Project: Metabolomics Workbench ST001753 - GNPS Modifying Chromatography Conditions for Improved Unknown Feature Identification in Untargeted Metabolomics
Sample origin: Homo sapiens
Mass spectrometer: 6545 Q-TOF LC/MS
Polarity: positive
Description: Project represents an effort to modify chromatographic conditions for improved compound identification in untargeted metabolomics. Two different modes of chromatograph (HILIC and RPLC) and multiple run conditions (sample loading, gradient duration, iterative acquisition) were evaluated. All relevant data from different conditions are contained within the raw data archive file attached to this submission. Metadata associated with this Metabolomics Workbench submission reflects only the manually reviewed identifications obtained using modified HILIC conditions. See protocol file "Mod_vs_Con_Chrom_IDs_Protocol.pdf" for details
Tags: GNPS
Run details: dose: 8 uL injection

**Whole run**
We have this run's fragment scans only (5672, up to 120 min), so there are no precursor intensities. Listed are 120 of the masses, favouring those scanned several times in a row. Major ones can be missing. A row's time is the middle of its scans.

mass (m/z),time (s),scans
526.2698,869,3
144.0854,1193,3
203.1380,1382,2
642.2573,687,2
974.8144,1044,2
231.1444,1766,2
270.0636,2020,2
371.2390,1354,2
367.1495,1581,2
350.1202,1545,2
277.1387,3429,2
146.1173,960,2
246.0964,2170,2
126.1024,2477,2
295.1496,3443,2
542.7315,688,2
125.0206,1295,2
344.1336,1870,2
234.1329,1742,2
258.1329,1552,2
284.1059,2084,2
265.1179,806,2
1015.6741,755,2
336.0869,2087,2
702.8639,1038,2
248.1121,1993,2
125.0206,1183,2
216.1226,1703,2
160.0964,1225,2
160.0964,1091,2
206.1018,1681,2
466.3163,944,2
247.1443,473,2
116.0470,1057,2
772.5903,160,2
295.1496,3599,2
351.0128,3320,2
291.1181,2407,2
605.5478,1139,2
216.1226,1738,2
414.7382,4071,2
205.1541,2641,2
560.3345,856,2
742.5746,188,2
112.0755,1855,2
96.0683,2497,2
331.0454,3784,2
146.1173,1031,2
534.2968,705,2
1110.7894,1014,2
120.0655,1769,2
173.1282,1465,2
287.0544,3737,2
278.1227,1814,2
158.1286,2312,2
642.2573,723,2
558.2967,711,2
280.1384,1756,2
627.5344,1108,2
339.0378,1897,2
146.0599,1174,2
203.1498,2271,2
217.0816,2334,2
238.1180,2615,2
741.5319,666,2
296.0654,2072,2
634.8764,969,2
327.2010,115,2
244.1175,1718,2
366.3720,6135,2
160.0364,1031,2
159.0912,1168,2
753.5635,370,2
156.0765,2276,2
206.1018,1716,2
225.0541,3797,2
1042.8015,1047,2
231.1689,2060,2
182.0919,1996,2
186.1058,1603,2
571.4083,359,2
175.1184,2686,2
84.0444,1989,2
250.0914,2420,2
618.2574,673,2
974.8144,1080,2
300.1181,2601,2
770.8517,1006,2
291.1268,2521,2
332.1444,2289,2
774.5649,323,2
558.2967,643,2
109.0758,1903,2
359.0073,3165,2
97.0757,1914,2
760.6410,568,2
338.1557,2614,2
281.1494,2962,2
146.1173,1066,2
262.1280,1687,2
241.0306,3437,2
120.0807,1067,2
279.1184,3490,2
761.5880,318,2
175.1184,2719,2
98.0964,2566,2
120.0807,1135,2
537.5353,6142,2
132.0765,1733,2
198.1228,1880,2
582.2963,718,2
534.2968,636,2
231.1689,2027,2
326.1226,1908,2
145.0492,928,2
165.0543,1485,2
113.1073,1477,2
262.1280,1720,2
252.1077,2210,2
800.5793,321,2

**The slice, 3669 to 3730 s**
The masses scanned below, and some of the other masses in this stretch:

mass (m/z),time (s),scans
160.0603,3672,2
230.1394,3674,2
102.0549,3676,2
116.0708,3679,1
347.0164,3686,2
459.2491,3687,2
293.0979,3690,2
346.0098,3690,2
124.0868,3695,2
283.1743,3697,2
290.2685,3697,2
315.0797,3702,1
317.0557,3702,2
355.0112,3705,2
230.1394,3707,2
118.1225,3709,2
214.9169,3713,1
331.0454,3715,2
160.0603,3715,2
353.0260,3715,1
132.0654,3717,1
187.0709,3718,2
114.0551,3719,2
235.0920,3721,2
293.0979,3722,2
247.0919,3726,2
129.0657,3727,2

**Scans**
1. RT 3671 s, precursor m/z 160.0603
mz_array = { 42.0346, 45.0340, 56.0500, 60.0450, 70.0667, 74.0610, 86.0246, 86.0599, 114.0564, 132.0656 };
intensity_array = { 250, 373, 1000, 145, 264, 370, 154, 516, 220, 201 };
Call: The ion is C6H10NO4+. Confidence 0.99. Likely class: Carboxylic acids and derivatives.
Fragment ions:
- m/z 132.0656 C5H10NO3+ loss of CO
- m/z 86.0599 C4H8NO+ loss of C2H2O3
- m/z 86.0246 C3H4NO2+ loss of C3H6O2
- m/z 74.0610 C3H8NO+ loss of C3H2O3
- m/z 60.0450 C2H6NO+ loss of C4H4O3
- m/z 56.0500 C3H6N+ loss of C3H4O4
- m/z 45.0340 C2H5O+ loss of C4H5NO3
- m/z 42.0346 C2H4N+ loss of C4H6O4

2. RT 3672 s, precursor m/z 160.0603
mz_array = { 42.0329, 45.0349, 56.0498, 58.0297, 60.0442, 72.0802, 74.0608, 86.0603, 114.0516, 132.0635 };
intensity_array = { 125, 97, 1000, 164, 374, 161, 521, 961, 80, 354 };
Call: The ion is C6H10NO4+. Confidence 0.99. Likely class: Carboxylic acids and derivatives.
Fragment ions:
- m/z 86.0603 C4H8NO+ loss of C2H2O3
- m/z 74.0608 C3H8NO+ loss of C3H2O3
- m/z 72.0802 C4H10N+ loss of C2O4
- m/z 60.0442 C2H6NO+ loss of C4H4O3
- m/z 58.0297 C2H4NO+ loss of C4H6O3
- m/z 56.0498 C3H6N+ loss of C3H4O4
- m/z 42.0329 C2H4N+ loss of C4H6O4

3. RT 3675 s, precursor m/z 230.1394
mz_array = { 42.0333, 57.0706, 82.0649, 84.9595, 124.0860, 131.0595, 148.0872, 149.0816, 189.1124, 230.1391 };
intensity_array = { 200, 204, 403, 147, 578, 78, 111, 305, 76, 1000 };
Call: The ion is C12H16N5+. Confidence 0.94. Likely class: Diazines.
Fragment ions:
- m/z 230.1391 C12H16N5+ precursor
- m/z 189.1124 C10H13N4+ loss of C2H3N
- m/z 149.0816 C7H9N4+ loss of C5H7N
- m/z 148.0872 C8H10N3+ loss of C4H6N2
- m/z 131.0595 C8H7N2+ loss of C4H9N3
- m/z 124.0860 C6H10N3+ loss of C6H6N2
- m/z 82.0649 C5H8N+ loss of C7H8N4
- m/z 57.0706 C4H9+ loss of C8H7N5
- m/z 42.0333 C2H4N+ loss of C10H12N4

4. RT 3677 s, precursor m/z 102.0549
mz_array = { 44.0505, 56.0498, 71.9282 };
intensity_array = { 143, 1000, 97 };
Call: C4H8NO2+; most likely C4H7NO2 as [M+H]+. No structure assigned. Confidence 0.93.
Fragment ions:
- m/z 56.0498 C3H6N+ loss of CH2O2
- m/z 44.0505 C2H6N+ loss of C2H2O2
Possible structures for C4H7NO2 [M+H]+ (probability):
- 2-aminobut-3-enoic acid, C=CC(N)C(=O)O (0.04)
- 1-(aziridin-1-yl)-2-hydroxyethanone, O=C(CO)N1CC1 (in silico) (0.03)
- Homoserine lactone, NC1CCOC1=O (0.03)
- other (0.90)

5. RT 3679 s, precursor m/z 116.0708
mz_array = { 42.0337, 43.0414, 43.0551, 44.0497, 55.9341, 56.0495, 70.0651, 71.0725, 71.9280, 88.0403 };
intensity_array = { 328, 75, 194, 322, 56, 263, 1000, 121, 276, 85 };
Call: The ion is C5H10NO2+. Confidence 1.00.
Fragment ions:
- m/z 70.0651 C4H8N+ loss of CH2O2
- m/z 56.0495 C3H6N+ loss of C2H4O2
- m/z 44.0497 C2H6N+ loss of C3H4O2
- m/z 43.0551 C3H7+ loss of C2H3NO2
- m/z 42.0337 C2H4N+ loss of C3H6O2

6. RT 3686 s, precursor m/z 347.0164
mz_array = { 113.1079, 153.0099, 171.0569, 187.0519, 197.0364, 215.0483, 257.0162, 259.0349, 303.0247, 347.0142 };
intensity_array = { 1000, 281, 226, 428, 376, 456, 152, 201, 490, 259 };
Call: By mass alone: 113.1079 C6H13N2+.

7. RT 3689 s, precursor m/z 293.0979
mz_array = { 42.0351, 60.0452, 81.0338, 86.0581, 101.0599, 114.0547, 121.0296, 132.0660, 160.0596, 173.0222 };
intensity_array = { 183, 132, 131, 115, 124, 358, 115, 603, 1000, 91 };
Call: Tentatively EDTA, O=C(O)CN(CCN(CC(=O)O)CC(=O)O)CC(=O)O (C10H16N2O8, [M+H]+). Confidence 0.59. Likely class: Carboxylic acids and derivatives.
Fragment ions:
- m/z 160.0596 C6H10NO4+ loss of C4H7NO4
- m/z 132.0660 C5H10NO3+ loss of C5H7NO5
- m/z 114.0547 C5H8NO2+ loss of C5H9NO6
- m/z 101.0599 C5H9O2+ loss of C5H8N2O6
- m/z 81.0338 C5H5O+
- m/z 60.0452 C2H6NO+
Possible structures for C10H16N2O8 [M+H]+ (probability):
- EDTA, O=C(O)CN(CCN(CC(=O)O)CC(=O)O)CC(=O)O (0.59)
- other (0.41)

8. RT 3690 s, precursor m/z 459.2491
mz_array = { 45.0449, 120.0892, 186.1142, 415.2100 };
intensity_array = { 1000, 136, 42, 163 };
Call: Formula candidates: C25H35N2O6+ 0.16.

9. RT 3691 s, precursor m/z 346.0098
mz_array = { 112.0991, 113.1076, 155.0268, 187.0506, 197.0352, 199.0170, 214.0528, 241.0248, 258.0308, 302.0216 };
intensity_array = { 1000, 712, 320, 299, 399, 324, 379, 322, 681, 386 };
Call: Precursor loses CO2 to 302.0216. By mass alone: 113.1076 C6H13N2+.

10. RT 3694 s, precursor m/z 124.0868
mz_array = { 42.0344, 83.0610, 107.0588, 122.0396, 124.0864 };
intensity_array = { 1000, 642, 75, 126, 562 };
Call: The ion is C6H10N3+. Confidence 1.00.
Fragment ions:
- m/z 124.0864 C6H10N3+ precursor
- m/z 83.0610 C4H7N2+ loss of C2H3N
- m/z 42.0344 C2H4N+ loss of C4H6N2

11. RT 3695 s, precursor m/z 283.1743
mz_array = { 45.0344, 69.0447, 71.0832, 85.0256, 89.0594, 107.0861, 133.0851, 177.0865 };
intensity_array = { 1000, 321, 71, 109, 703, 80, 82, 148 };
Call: Tentatively Hexaethylene glycol, OCCOCCOCCOCCOCCOCCO (C12H26O7, [M+H]+). Confidence 0.67.
Fragment ions:
- m/z 133.0851 C6H13O3+ loss of C6H14O4
- m/z 107.0861 C8H11+
- m/z 89.0594 C4H9O2+ loss of C8H18O5
- m/z 45.0344 C2H5O+
Possible structures for C12H26O7 [M+H]+ (probability):
- Hexaethylene glycol, OCCOCCOCCOCCOCCOCCO (0.67)
- other (0.33)

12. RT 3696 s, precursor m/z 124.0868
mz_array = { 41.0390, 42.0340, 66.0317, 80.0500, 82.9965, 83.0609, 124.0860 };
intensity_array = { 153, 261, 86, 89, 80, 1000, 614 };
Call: The ion is C6H10N3+. Confidence 0.99.
Fragment ions:
- m/z 124.0860 C6H10N3+ precursor
- m/z 83.0609 C4H7N2+ loss of C2H3N
- m/z 80.0500 C5H6N+ loss of CH4N2
- m/z 42.0340 C2H4N+ loss of C4H6N2
- m/z 41.0390 C3H5+ loss of C3H5N3

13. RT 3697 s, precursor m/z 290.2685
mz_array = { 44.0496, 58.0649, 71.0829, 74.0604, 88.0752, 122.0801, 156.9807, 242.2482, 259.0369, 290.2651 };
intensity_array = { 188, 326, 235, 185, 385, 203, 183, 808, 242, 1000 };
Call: Formula candidates: C16H36NO3+ 0.52. Assuming C16H36NO3+: assigned ions: 242.2482 C15H32NO+, 122.0801 C4H12NO3+, 88.0752 C4H10NO+, 74.0604 C3H8NO+, 58.0649 C3H8N+, 44.0496 C2H6N+.

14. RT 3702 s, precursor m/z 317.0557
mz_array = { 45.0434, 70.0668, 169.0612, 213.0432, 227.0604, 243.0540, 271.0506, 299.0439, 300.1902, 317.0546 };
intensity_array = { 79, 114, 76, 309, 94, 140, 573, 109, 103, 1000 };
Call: Precursor loses H2O to 299.0439, CH2O2 to 271.0506, C2H2O3 to 243.0540.

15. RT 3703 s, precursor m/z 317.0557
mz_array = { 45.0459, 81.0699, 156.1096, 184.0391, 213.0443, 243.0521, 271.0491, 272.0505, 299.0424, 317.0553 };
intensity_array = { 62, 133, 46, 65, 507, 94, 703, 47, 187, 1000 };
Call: Precursor loses CH2O2 to 271.0491. By mass alone: 81.0699 C6H9+. Formula candidates: C10H13N4O6S+ 0.14.

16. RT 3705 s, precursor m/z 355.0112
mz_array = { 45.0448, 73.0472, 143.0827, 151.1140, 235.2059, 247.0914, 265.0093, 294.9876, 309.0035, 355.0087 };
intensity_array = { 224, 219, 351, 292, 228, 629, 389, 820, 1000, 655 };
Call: Not annotated.

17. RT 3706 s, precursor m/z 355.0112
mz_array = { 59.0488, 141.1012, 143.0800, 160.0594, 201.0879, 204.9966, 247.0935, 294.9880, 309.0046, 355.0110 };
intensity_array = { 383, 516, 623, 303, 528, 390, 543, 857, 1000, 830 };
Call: Precursor loses CH2O2 to 309.0046. By mass alone: 59.0488 C3H7O+.

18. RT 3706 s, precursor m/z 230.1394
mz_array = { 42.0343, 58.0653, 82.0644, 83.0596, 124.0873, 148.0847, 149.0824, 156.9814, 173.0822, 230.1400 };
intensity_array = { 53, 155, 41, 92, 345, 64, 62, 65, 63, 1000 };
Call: Best ion formula, uncertain: C12H16N5+. Confidence 0.79.
Fragment ions:
- m/z 230.1400 C12H16N5+ precursor
- m/z 173.0822 C9H9N4+ loss of C3H7N
- m/z 149.0824 C7H9N4+ loss of C5H7N
- m/z 124.0873 C6H10N3+ loss of C6H6N2
- m/z 83.0596 C4H7N2+ loss of C8H9N3
- m/z 82.0644 C5H8N+ loss of C7H8N4
- m/z 58.0653 C3H8N+ loss of C9H8N4
- m/z 42.0343 C2H4N+ loss of C10H12N4

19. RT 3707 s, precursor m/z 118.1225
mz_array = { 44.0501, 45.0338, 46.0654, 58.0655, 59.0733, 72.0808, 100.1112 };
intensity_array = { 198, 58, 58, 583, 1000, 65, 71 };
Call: Likely N,N-Diethylethanolamine, CCN(CC)CCO (C6H15NO, [M+H]+). Confidence 0.80. Likely class: Organonitrogen compounds.
Fragment ions:
- m/z 100.1112 C6H14N+ loss of H2O
- m/z 72.0808 C4H10N+ loss of C2H6O
- m/z 58.0655 C3H8N+ loss of C3H8O
- m/z 46.0654 C2H8N+ loss of C4H8O
- m/z 45.0338 C2H5O+ loss of C4H11N
- m/z 44.0501 C2H6N+ loss of C4H10O
Possible structures for C6H15NO [M+H]+ (probability):
- N,N-Diethylethanolamine, CCN(CC)CCO (0.80)
- other (0.20)

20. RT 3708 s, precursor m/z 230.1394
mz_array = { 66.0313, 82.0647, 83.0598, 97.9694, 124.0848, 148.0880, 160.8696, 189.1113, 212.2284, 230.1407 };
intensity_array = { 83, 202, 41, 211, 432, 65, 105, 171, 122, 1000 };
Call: The ion is C12H16N5+. This scan alone may not settle the call.

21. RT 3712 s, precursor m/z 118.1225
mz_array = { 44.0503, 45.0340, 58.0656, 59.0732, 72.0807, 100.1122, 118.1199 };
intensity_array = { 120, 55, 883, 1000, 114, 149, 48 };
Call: Likely N,N-Diethylethanolamine, CCN(CC)CCO (C6H15NO, [M+H]+). Confidence 0.80. Likely class: Organonitrogen compounds.
Fragment ions:
- m/z 100.1122 C6H14N+ loss of H2O
- m/z 72.0807 C4H10N+ loss of C2H6O
- m/z 58.0656 C3H8N+ loss of C3H8O
- m/z 45.0340 C2H5O+ loss of C4H11N
- m/z 44.0503 C2H6N+ loss of C4H10O
Possible structures for C6H15NO [M+H]+ (probability):
- N,N-Diethylethanolamine, CCN(CC)CCO (0.80)
- other (0.20)

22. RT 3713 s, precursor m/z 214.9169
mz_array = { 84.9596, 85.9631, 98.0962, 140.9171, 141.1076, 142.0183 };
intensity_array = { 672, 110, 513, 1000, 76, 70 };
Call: Best ion formula, uncertain: C3H2Cl2N2O3P+. Some main peaks are unassigned, so the spectrum may be mixed.

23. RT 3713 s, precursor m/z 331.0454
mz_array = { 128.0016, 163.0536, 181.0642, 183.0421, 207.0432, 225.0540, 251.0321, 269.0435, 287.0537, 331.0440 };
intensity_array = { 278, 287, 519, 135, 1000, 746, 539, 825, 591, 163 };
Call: Probably not a sample metabolite as such: calcium adduct ion, CaC10H15N2O8+. This scan alone may not settle the call. Confidence 0.77.

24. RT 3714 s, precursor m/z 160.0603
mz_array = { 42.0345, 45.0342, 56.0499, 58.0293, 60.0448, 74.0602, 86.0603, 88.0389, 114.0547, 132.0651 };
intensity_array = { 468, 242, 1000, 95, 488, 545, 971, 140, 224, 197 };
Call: C6H10NO4+; most likely C6H9NO4 as [M+H]+. No structure assigned. Confidence 0.96. Likely class: Carboxylic acids and derivatives.
Fragment ions:
- m/z 132.0651 C5H10NO3+ loss of CO
- m/z 114.0547 C5H8NO2+ loss of CH2O2
- m/z 88.0389 C3H6NO2+ loss of C3H4O2
- m/z 86.0603 C4H8NO+ loss of C2H2O3
- m/z 74.0602 C3H8NO+ loss of C3H2O3
- m/z 60.0448 C2H6NO+ loss of C4H4O3
- m/z 58.0293 C2H4NO+ loss of C4H6O3
- m/z 56.0499 C3H6N+ loss of C3H4O4
- m/z 45.0342 C2H5O+ loss of C4H5NO3
- m/z 42.0345 C2H4N+ loss of C4H6O4
Possible structures (probability):
- 2-(2-oxomorpholin-4-yl)acetic acid, O=C(O)CN1CCOC(=O)C1 as [M+H]+ (0.24)
- N-(2-hydroxyethyl)iminodiacetic acid, O=C(O)CN(CCO)CC(=O)O as [M+H-H2O]+ (0.23)
- 4-(2-hydroxyethyl)morpholine-2,5-dione, O=C1CN(CCO)C(=O)CO1 as [M+H]+ (0.07)
- other (0.46)

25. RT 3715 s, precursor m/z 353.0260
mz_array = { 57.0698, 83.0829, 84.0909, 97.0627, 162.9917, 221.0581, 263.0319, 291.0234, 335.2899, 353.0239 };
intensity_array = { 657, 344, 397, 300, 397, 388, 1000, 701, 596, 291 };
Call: Best ion formula, uncertain: C16H10NaO8+. Some main peaks are unassigned, so the spectrum may be mixed.

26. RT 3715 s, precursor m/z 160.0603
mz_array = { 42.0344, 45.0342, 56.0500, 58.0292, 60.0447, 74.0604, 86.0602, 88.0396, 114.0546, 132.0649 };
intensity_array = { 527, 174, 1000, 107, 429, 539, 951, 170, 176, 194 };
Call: The ion is C6H10NO4+. Confidence 0.99. Likely class: Carboxylic acids and derivatives. Possibly formed in the source.
Fragment ions:
- m/z 132.0649 C5H10NO3+ loss of CO
- m/z 114.0546 C5H8NO2+ loss of CH2O2
- m/z 88.0396 C3H6NO2+ loss of C3H4O2
- m/z 86.0602 C4H8NO+ loss of C2H2O3
- m/z 74.0604 C3H8NO+ loss of C3H2O3
- m/z 60.0447 C2H6NO+ loss of C4H4O3
- m/z 58.0292 C2H4NO+ loss of C4H6O3
- m/z 56.0500 C3H6N+ loss of C3H4O4
- m/z 45.0342 C2H5O+ loss of C4H5NO3
- m/z 42.0344 C2H4N+ loss of C4H6O4

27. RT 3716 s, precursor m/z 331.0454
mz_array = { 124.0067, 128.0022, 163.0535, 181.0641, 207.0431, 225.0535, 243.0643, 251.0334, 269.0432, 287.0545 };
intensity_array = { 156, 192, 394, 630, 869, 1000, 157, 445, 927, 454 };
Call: Probably not a sample metabolite as such: calcium adduct ion, CaC10H15N2O8+. Confidence 0.79.

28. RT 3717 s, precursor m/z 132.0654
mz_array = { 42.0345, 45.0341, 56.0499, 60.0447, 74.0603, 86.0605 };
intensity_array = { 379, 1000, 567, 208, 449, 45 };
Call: The ion is C5H10NO3+. Confidence 0.95.
Fragment ions:
- m/z 86.0605 C4H8NO+ loss of CH2O2
- m/z 74.0603 C3H8NO+ loss of C2H2O2
- m/z 60.0447 C2H6NO+ loss of C3H4O2
- m/z 56.0499 C3H6N+ loss of C2H4O3
- m/z 45.0341 C2H5O+ loss of C3H5NO2
- m/z 42.0345 C2H4N+ loss of C3H6O3

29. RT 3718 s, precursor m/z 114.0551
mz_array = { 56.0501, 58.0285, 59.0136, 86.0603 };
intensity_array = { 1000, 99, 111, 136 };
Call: C5H8NO2+; most likely C5H7NO2 as [M+H]+. No structure assigned. Confidence 0.87.
Fragment ions:
- m/z 86.0603 C4H8NO+ loss of CO
- m/z 59.0136 C2H3O2+ loss of C3H5N
- m/z 58.0285 C2H4NO+ loss of C3H4O
- m/z 56.0501 C3H6N+ loss of C2H2O2
Possible structures for C5H7NO2 [M+H]+ (probability):
- N-Methylsuccinimide, CN1C(=O)CCC1=O (0.18)
- 2-ethylidene-1,3-oxazolidin-4-one, CC=C1NC(=O)CO1 (0.03)
- other (0.79)

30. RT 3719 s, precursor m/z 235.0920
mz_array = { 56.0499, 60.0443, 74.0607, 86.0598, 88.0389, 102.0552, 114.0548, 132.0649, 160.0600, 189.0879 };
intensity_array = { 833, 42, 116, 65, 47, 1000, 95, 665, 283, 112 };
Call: Likely Ethylenediaminetriacetic acid, O=C(O)CNCCN(CC(=O)O)CC(=O)O (C8H14N2O6, [M+H]+). Confidence 0.70. Likely class: Carboxylic acids and derivatives.
Fragment ions:
- m/z 189.0879 C7H13N2O4+ loss of CH2O2
- m/z 160.0600 C6H10NO4+ (*CCN(CC(=O)O)CC(=O)O)
- m/z 132.0649 C5H10NO3+ loss of C3H5NO3
- m/z 114.0548 C5H8NO2+ loss of C3H7NO4
- m/z 102.0552 C4H8NO2+ (*CCNCC(=O)O)
- m/z 88.0389 C3H6NO2+ loss of C5H9NO4
- m/z 86.0598 C4H8NO+ loss of C4H7NO5
- m/z 74.0607 C3H8NO+ loss of C5H7NO5
- m/z 60.0443 C2H6NO+ loss of C6H9NO5
- m/z 56.0499 C3H6N+ loss of C5H9NO6
Possible structures for C8H14N2O6 [M+H]+ (probability):
- Ethylenediaminetriacetic acid, O=C(O)CNCCN(CC(=O)O)CC(=O)O (0.70)
- other (0.30)

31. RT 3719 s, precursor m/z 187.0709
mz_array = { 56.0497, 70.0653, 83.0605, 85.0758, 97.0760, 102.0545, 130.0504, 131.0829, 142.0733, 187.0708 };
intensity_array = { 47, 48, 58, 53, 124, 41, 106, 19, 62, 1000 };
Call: The ion is C7H11N2O4+. Confidence 0.99. Likely class: Carboxylic acids and derivatives.
Fragment ions:
- m/z 187.0708 C7H11N2O4+ precursor
- m/z 130.0504 C5H8NO3+ loss of C2H3NO
- m/z 102.0545 C4H8NO2+ loss of C3H3NO2
- m/z 97.0760 C5H9N2+ loss of C2H2O4
- m/z 85.0758 C4H9N2+ loss of C3H2O4
- m/z 83.0605 C4H7N2+ loss of C3H4O4
- m/z 70.0653 C4H8N+ loss of C3H3NO4
- m/z 56.0497 C3H6N+ loss of C4H5NO4

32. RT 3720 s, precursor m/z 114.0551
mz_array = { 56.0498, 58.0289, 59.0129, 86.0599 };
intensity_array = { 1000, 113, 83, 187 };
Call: C5H8NO2+; most likely C5H7NO2 as [M+H]+. No structure assigned. Confidence 0.87.
Fragment ions:
- m/z 86.0599 C4H8NO+ loss of CO
- m/z 59.0129 C2H3O2+ loss of C3H5N
- m/z 58.0289 C2H4NO+ loss of C3H4O
- m/z 56.0498 C3H6N+ loss of C2H2O2
Possible structures for C5H7NO2 [M+H]+ (probability):
- N-Methylsuccinimide, CN1C(=O)CCC1=O (0.18)
- 2-ethylidene-1,3-oxazolidin-4-one, CC=C1NC(=O)CO1 (0.03)
- other (0.79)

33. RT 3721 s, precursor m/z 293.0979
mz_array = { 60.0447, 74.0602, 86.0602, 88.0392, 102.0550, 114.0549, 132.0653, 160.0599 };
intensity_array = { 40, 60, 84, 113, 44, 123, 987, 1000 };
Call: [M+H]+ of EDTA (C10H16N2O8); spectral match. O=C(O)CN(CCN(CC(=O)O)CC(=O)O)CC(=O)O.
Fragment ions:
- m/z 160.0599 C6H10NO4+ (*CCN(CC(=O)O)CC(=O)O)
- m/z 132.0653 C5H10NO3+ loss of C5H7NO5
- m/z 114.0549 C5H8NO2+ loss of C5H9NO6
- m/z 102.0550 C4H8NO2+ loss of C6H9NO6
- m/z 88.0392 C3H6NO2+
- m/z 86.0602 C4H8NO+
- m/z 74.0602 C3H8NO+
- m/z 60.0447 C2H6NO+

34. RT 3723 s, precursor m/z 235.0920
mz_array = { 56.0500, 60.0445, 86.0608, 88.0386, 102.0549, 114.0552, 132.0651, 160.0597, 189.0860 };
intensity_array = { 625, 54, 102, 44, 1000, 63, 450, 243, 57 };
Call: Likely Ethylenediaminetriacetic acid, O=C(O)CNCCN(CC(=O)O)CC(=O)O (C8H14N2O6, [M+H]+). Confidence 0.70. Likely class: Carboxylic acids and derivatives.
Fragment ions:
- m/z 189.0860 C7H13N2O4+ loss of CH2O2
- m/z 160.0597 C6H10NO4+ (*CCN(CC(=O)O)CC(=O)O)
- m/z 132.0651 C5H10NO3+ loss of C3H5NO3
- m/z 114.0552 C5H8NO2+ loss of C3H7NO4
- m/z 102.0549 C4H8NO2+ (*CCNCC(=O)O)
- m/z 88.0386 C3H6NO2+ loss of C5H9NO4
- m/z 86.0608 C4H8NO+ loss of C4H7NO5
- m/z 60.0445 C2H6NO+ loss of C6H9NO5
- m/z 56.0500 C3H6N+ loss of C5H9NO6
Possible structures for C8H14N2O6 [M+H]+ (probability):
- Ethylenediaminetriacetic acid, O=C(O)CNCCN(CC(=O)O)CC(=O)O (0.70)
- other (0.30)

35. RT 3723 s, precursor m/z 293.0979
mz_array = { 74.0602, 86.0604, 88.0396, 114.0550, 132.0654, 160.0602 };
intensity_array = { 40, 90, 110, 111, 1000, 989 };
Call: C10H16N2O8, seen as [M+H]+. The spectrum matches EDTA, O=C(O)CN(CCN(CC(=O)O)CC(=O)O)CC(=O)O (MSI level 2). Compound class: Organic acids and derivatives / Carboxylic acids and derivatives.
Fragment ions:
- m/z 160.0602 C6H10NO4+ (*CCN(CC(=O)O)CC(=O)O)
- m/z 132.0654 C5H10NO3+ loss of C5H7NO5
- m/z 114.0550 C5H8NO2+ loss of C5H9NO6
- m/z 88.0396 C3H6NO2+
- m/z 86.0604 C4H8NO+
- m/z 74.0602 C3H8NO+

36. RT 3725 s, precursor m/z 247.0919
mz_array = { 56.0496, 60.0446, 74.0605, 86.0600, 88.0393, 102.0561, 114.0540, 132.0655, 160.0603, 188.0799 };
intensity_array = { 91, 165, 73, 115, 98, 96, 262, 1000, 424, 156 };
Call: The ion is C9H15N2O6+. Confidence 1.00. Likely class: Carboxylic acids and derivatives.
Fragment ions:
- m/z 160.0603 C6H10NO4+ loss of C3H5NO2
- m/z 132.0655 C5H10NO3+ loss of C4H5NO3
- m/z 114.0540 C5H8NO2+ loss of C4H7NO4
- m/z 88.0393 C3H6NO2+ loss of C6H9NO4
- m/z 86.0600 C4H8NO+ loss of C5H7NO5
- m/z 74.0605 C3H8NO+ loss of C6H7NO5
- m/z 60.0446 C2H6NO+ loss of C7H9NO5
- m/z 56.0496 C3H6N+ loss of C6H9NO6
Possible structures (probability):
- O=C(O)CN(CO)CCN(CC(=O)O)CC(=O)O as [M+H-H2O]+ (0.17)
- C=[N+](CCN(CC(=O)O)CC(=O)O)CC(=O)O as [M]+ (0.06)
- other (0.77)

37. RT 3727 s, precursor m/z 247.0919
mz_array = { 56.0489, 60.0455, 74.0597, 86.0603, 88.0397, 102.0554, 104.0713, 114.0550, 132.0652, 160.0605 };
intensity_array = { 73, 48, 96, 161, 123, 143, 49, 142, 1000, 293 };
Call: The ion is C9H15N2O6+. Confidence 1.00.
Fragment ions:
- m/z 160.0605 C6H10NO4+ loss of C3H5NO2
- m/z 132.0652 C5H10NO3+ loss of C4H5NO3
- m/z 114.0550 C5H8NO2+ loss of C4H7NO4
- m/z 104.0713 C4H10NO2+ loss of C5H5NO4
- m/z 102.0554 C4H8NO2+ loss of C5H7NO4
- m/z 88.0397 C3H6NO2+ loss of C6H9NO4
- m/z 86.0603 C4H8NO+ loss of C5H7NO5
- m/z 74.0597 C3H8NO+ loss of C6H7NO5
- m/z 56.0489 C3H6N+ loss of C6H9NO6
Possible structures (probability):
- O=C(O)CN(CO)CCN(CC(=O)O)CC(=O)O as [M+H-H2O]+ (0.17)
- C=[N+](CCN(CC(=O)O)CC(=O)O)CC(=O)O as [M]+ (0.06)
- other (0.77)

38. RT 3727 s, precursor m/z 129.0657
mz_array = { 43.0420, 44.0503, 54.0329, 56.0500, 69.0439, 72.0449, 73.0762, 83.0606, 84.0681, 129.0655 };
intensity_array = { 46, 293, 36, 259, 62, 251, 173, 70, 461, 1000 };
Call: C5H9N2O2+; most likely C5H8N2O2 as [M+H]+. No structure assigned. Confidence 0.96. Likely class: Carboxylic acids and derivatives.
Fragment ions:
- m/z 129.0655 C5H9N2O2+ precursor
- m/z 83.0606 C4H7N2+ loss of CH2O2
- m/z 73.0762 C3H9N2+ loss of C2O2
- m/z 72.0449 C3H6NO+ loss of C2H3NO
- m/z 69.0439 C3H5N2+ loss of C2H4O2
- m/z 56.0500 C3H6N+ loss of C2H3NO2
- m/z 54.0329 C3H4N+ loss of C2H5NO2
- m/z 44.0503 C2H6N+ loss of C3H3NO2
Possible structures for C5H8N2O2 [M+H]+ (probability):
- 2-(4,5-dihydroimidazol-1-yl)acetic acid, O=C(O)CN1C=NCC1 (in silico) (0.13)
- 1,2,3,6-tetrahydropyrazine-5-carboxylic acid, O=C(O)C1=NCCNC1 (0.05)
- 3-methyl-4,5-dihydroimidazole-4-carboxylic acid, CN1C=NCC1C(=O)O (0.04)
- 1-methyl-4,5-dihydroimidazole-4-carboxylic acid, CN1C=NC(C(=O)O)C1 (0.04)
- other (0.74)

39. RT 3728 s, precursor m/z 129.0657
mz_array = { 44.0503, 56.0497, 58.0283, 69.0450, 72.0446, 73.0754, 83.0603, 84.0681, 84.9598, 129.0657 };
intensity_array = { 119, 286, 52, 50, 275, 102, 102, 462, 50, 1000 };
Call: C5H9N2O2+; most likely C5H8N2O2 as [M+H]+. No structure assigned. Confidence 0.96. Likely class: Carboxylic acids and derivatives.
Fragment ions:
- m/z 129.0657 C5H9N2O2+ precursor
- m/z 83.0603 C4H7N2+ loss of CH2O2
- m/z 73.0754 C3H9N2+ loss of C2O2
- m/z 72.0446 C3H6NO+ loss of C2H3NO
- m/z 69.0450 C3H5N2+ loss of C2H4O2
- m/z 58.0283 C2H4NO+ loss of C3H5NO
- m/z 56.0497 C3H6N+ loss of C2H3NO2
- m/z 44.0503 C2H6N+ loss of C3H3NO2
Possible structures for C5H8N2O2 [M+H]+ (probability):
- 2-(4,5-dihydroimidazol-1-yl)acetic acid, O=C(O)CN1C=NCC1 (in silico) (0.13)
- 1,2,3,6-tetrahydropyrazine-5-carboxylic acid, O=C(O)C1=NCCNC1 (0.05)
- 3-methyl-4,5-dihydroimidazole-4-carboxylic acid, CN1C=NCC1C(=O)O (0.04)
- 1-methyl-4,5-dihydroimidazole-4-carboxylic acid, CN1C=NC(C(=O)O)C1 (0.04)
- other (0.74)

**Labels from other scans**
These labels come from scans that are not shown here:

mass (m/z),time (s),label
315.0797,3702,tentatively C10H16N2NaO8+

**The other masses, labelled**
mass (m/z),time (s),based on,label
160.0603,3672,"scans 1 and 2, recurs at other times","C6H10NO4+ (perhaps background, or a peak's tail)"
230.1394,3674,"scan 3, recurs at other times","C12H16N5+ (perhaps background, or a peak's tail)"
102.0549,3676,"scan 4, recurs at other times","probably C4H7NO2 [M+H]+ (perhaps background, or a peak's tail)"
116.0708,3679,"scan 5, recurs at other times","C5H10NO2+ (perhaps background, or a peak's tail)"
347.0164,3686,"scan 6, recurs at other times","unknown (perhaps background, or a peak's tail)"
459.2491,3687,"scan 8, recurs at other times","unknown (perhaps background, or a peak's tail)"
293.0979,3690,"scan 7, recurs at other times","tentatively EDTA, C10H16N2O8 [M+H]+, usually a lab contaminant (perhaps background, or a peak's tail)"
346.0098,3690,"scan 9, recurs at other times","unknown (perhaps background, or a peak's tail)"
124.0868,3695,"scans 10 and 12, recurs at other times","C6H10N3+ (perhaps background, or a peak's tail)"
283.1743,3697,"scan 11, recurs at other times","tentatively Hexaethylene glycol, C12H26O7 [M+H]+, usually a lab contaminant (perhaps background, or a peak's tail)"
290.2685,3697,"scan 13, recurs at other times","unknown (perhaps background, or a peak's tail)"
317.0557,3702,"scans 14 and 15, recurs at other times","unknown (perhaps background, or a peak's tail)"
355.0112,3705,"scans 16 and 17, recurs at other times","unknown (perhaps background, or a peak's tail)"
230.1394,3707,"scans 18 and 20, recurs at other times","tentatively C12H16N5+ (perhaps background, or a peak's tail)"
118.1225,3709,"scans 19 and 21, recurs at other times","likely N,N-Diethylethanolamine, C6H15NO [M+H]+, usually a lab contaminant (perhaps background, or a peak's tail)"
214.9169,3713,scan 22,tentatively C3H2Cl2N2O3P+ (the spectrum may be mixed)
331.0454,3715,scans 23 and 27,probably a calcium adduct ion
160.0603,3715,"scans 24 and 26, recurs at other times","probably C6H9NO4 [M+H]+ (perhaps background, or a peak's tail)"
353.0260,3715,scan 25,tentatively C16H10NaO8+ (the spectrum may be mixed)
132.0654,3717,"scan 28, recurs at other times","C5H10NO3+ (perhaps background, or a peak's tail)"
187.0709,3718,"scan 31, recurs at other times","C7H11N2O4+ (perhaps background, or a peak's tail)"
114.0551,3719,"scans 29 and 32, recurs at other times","probably C5H7NO2 [M+H]+ (perhaps background, or a peak's tail)"
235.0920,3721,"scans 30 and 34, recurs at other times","likely Ethylenediaminetriacetic acid, C8H14N2O6 [M+H]+ (perhaps background, or a peak's tail)"
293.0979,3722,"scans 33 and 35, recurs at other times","putatively EDTA, C10H16N2O8 [M+H]+, usually a lab contaminant (perhaps background, or a peak's tail)"
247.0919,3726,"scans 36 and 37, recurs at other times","C9H15N2O6+ (perhaps background, or a peak's tail)"
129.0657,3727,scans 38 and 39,probably C5H8N2O2 [M+H]+